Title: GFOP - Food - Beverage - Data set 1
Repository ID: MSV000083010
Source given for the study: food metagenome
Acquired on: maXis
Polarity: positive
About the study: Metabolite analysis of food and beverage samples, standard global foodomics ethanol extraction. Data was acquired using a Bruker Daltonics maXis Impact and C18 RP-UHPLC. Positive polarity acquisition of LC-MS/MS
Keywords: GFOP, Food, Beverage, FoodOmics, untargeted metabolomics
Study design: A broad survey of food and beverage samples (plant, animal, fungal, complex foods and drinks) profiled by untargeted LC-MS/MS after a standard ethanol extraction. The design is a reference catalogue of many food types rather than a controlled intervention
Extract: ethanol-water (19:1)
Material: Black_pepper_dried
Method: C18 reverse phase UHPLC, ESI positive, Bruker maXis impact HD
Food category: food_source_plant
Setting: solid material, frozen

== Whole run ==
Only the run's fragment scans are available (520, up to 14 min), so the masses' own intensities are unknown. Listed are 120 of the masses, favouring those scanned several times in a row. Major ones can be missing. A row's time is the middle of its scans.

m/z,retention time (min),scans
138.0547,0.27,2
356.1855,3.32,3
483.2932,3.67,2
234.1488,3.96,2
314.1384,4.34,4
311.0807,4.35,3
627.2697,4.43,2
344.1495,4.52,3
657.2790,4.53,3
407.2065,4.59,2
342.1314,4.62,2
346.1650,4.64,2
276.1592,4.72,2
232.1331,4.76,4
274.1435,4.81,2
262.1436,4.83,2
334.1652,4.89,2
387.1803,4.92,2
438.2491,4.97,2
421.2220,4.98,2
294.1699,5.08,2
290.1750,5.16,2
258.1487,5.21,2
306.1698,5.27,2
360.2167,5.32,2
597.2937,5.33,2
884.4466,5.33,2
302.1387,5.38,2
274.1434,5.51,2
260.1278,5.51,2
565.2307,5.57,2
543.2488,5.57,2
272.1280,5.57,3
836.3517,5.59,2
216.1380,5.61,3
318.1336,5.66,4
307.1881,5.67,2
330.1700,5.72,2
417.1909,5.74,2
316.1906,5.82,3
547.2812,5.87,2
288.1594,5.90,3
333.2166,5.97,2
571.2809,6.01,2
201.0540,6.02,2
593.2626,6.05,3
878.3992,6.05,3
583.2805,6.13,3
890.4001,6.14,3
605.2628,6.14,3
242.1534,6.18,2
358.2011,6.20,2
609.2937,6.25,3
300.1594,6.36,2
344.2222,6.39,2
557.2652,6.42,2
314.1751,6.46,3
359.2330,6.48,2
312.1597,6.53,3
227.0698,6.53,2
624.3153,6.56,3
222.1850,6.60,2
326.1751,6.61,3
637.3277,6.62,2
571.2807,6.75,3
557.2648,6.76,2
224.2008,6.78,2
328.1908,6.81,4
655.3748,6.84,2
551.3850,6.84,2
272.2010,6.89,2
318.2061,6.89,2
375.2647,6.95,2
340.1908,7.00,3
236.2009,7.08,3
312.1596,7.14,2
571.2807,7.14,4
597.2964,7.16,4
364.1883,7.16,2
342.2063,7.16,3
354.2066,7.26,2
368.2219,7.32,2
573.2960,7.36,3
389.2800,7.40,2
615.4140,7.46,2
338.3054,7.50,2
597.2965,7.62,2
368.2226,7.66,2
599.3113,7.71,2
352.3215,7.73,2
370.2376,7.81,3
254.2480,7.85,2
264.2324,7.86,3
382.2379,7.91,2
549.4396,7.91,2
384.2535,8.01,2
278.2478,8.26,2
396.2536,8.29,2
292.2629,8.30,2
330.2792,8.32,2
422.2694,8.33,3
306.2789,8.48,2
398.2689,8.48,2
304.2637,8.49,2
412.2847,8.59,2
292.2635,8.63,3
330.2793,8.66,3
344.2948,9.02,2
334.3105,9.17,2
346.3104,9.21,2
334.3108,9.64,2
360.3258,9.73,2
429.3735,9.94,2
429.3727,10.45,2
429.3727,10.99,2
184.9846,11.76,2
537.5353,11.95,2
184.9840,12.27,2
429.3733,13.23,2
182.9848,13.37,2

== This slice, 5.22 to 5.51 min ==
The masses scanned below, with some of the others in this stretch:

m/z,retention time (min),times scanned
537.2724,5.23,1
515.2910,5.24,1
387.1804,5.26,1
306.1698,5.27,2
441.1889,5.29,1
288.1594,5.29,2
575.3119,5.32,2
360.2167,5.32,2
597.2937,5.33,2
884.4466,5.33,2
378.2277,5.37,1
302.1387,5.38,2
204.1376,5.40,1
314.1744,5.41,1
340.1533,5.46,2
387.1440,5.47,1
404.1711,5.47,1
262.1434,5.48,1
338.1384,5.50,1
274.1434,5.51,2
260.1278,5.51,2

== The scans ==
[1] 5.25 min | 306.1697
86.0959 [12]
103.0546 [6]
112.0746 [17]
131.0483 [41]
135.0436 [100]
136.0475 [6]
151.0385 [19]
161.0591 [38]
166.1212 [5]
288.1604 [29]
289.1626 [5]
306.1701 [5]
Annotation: Fragments: 161.0591 C10H9O2+, 151.0385 C8H7O3+, 131.0483 C9H7O+. Ion C17H24NO4+, likely [M+H]+ of C17H23NO4; structure open.

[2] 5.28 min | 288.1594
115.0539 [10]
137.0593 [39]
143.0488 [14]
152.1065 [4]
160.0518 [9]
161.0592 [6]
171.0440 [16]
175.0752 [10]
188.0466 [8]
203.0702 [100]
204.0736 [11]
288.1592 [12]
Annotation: Assigned ions: 203.0702 C12H11O3+, 175.0752 C11H11O2+, 171.0440 C11H7O2+, 143.0488 C10H7O+, 137.0593 C8H9O2+, 115.0539 C9H7+. Ion formula C17H22NO3+; adduct and structure open.

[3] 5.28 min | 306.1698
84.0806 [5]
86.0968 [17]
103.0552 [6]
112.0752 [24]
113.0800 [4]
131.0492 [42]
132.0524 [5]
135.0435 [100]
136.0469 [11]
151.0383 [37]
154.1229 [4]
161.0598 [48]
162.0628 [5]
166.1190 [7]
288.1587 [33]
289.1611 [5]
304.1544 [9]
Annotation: Ion C17H24NO4+, likely [M+H]+ of C17H23NO4; structure open.

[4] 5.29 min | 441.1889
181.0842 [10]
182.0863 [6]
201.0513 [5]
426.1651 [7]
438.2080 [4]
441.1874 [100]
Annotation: Ion formula probably C23H30NaO7+.

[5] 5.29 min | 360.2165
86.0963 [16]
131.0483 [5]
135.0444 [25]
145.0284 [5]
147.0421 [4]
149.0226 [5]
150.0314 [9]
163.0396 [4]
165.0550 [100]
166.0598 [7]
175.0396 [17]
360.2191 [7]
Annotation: Ion formula C21H30NO4+; adduct and structure open. A better scan would help confirm this.

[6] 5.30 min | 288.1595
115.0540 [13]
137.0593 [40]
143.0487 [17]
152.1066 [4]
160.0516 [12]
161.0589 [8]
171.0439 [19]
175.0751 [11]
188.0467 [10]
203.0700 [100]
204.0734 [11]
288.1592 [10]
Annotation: Ion formula C17H22NO3+; adduct and structure open.

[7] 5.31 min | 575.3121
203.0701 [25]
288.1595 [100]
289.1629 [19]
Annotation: Ion formula C34H43N2O6+; adduct and structure open.

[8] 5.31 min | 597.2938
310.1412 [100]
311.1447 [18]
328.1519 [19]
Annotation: Ion formula C34H42N2NaO6+; adduct and structure open. This ion alone may not settle the call.

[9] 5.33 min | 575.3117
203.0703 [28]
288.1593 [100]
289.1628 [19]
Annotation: Ion formula C34H43N2O6+; adduct and structure open.

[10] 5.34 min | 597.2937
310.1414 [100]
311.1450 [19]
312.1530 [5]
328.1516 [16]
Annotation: Ion formula C34H42N2NaO6+; adduct and structure open. This ion alone may not settle the call.

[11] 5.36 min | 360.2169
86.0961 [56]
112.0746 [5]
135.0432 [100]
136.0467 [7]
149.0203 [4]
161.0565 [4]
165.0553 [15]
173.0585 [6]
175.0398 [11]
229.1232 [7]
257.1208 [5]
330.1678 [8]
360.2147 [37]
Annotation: Ion formula C21H30NO4+; adduct and structure open. This ion alone may not settle the call.

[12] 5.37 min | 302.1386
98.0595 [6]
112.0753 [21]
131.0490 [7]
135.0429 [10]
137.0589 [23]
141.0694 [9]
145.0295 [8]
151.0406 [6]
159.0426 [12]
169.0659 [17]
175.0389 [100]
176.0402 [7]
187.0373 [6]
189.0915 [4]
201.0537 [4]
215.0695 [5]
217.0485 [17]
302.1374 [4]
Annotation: Ion C17H20NO4+, likely [M+H]+ of C17H19NO4; structure open.

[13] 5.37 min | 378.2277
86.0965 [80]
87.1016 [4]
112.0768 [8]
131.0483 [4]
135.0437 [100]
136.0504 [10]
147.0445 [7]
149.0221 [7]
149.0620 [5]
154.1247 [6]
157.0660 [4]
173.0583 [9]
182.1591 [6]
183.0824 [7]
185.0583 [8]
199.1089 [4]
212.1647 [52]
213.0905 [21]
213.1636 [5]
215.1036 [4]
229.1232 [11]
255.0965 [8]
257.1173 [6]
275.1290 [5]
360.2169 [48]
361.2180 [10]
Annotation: Ion formula probably C21H32NO5+. This ion alone may not settle the call.

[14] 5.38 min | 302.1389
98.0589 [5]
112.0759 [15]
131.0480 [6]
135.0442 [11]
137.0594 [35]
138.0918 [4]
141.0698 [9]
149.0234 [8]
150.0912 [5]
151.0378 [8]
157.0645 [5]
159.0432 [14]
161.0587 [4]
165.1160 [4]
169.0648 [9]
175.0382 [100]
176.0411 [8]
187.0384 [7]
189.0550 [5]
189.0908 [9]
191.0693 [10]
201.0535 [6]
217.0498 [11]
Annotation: Ion C17H20NO4+, likely [M+H]+ of C17H19NO4; structure open.

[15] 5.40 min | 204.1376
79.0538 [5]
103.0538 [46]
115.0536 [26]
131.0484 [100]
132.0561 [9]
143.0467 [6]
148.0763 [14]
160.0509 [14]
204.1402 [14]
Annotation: Ion C13H18NO+, likely [M+H]+ of C13H17NO; structure open. Class: Cinnamic acids and derivatives.
Structure candidates for C13H17NO [M+H]+, most likely first: 35% CC(C)CNC(=O)C=Cc1ccccc1 | 8% N-butyl-3-phenylprop-2-enamide, CCCCNC(=O)C=Cc1ccccc1 | 57% not listed

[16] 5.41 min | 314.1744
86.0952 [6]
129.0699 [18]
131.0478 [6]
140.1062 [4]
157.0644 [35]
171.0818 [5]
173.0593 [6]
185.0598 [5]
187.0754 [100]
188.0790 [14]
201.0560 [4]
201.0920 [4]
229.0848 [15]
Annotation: Assigned product ions: 229.0848 C14H13O3+, 187.0754 C12H11O2+, 157.0644 C11H9O+, 131.0478 C9H7O+, 129.0699 C10H9+, 86.0952 C5H12N+. Ion formula C19H24NO3+; adduct and structure open.

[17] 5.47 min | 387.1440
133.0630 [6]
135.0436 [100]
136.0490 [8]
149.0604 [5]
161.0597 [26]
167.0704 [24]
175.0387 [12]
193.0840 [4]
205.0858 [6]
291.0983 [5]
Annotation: Fragment formulas: 205.0858 C12H13O3+, 175.0387 C10H7O3+, 167.0704 C9H11O3+, 161.0597 C10H9O2+. Ion C21H23O7+, likely [M+H]+ of C21H22O7; structure open.
Structure candidates for C21H22O7 [M+H]+, most likely first: 7% COc1cc(CC2COC(=O)C2Cc2ccc3c(c2)OCO3)cc(OC)c1O (in silico) | 5% COc1cc(CC2C(=O)OCC2Cc2ccc3c(c2)OCO3)cc(OC)c1O | 4% COc1cc(CC2COC(=O)C2Cc2ccc3c(c2)OCO3)cc(O)c1OC (in silico) | 84% not listed

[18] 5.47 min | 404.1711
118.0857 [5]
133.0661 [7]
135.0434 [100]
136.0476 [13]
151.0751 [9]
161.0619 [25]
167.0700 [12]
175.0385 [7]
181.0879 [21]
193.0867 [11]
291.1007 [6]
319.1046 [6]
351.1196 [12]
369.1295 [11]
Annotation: Elutes with scan 17, and the two masses fit one molecule, C21H22O7, as [M+H]+ there and [M+NH4]+ here. So this ion is probably C21H26NO7+.

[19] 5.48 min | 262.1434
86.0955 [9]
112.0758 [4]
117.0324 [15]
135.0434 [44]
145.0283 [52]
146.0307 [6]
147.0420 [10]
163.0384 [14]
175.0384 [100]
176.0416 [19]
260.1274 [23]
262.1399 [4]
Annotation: Ion formula C15H20NO3+; adduct and structure open.

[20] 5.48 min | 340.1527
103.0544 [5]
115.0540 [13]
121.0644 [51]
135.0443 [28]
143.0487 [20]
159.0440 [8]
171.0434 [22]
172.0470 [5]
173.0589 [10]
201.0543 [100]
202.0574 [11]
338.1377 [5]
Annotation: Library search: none. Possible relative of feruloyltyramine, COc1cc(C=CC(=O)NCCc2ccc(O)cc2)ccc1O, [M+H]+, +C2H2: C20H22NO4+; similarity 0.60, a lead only. Formula: undetermined. By mass alone: 121.0644 C8H9O+, 115.0540 C9H7+.

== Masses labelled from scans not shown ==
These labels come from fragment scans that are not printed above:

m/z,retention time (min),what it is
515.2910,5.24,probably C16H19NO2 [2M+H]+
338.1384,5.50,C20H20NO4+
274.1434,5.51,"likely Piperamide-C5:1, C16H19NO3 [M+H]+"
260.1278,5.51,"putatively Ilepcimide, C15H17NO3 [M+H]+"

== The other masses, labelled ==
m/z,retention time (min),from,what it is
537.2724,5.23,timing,probably [2M+Na]+ of the molecule that gives 515.2910 (C16H19NO2)
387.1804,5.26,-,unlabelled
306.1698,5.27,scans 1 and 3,probably C17H23NO4 [M+H]+
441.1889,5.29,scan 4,tentatively C23H30NaO7+
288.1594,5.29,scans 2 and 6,C17H22NO3+
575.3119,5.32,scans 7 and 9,C34H43N2O6+
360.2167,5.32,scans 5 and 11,probably C21H30NO4+
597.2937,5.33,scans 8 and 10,probably C34H42N2NaO6+
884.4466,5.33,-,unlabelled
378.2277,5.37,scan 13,tentatively C21H32NO5+
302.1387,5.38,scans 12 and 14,probably C17H19NO4 [M+H]+
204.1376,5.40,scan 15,probably C13H17NO [M+H]+
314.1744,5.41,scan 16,C19H24NO3+
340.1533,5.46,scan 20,unlabelled
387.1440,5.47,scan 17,probably C21H22O7 [M+H]+
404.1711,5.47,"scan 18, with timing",probably [M+NH4]+ of the molecule that gives 387.1440 (C21H22O7)
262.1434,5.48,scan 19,C15H20NO3+

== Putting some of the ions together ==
- At 5.24 min, 2 masses probably come from one molecule, C16H19NO2: 515.2910 [2M+H]+ and 537.2724 [2M+Na]+.
- At 5.47 min, 2 masses probably come from one molecule, C21H22O7: 387.1440 [M+H]+ and 404.1711 [M+NH4]+.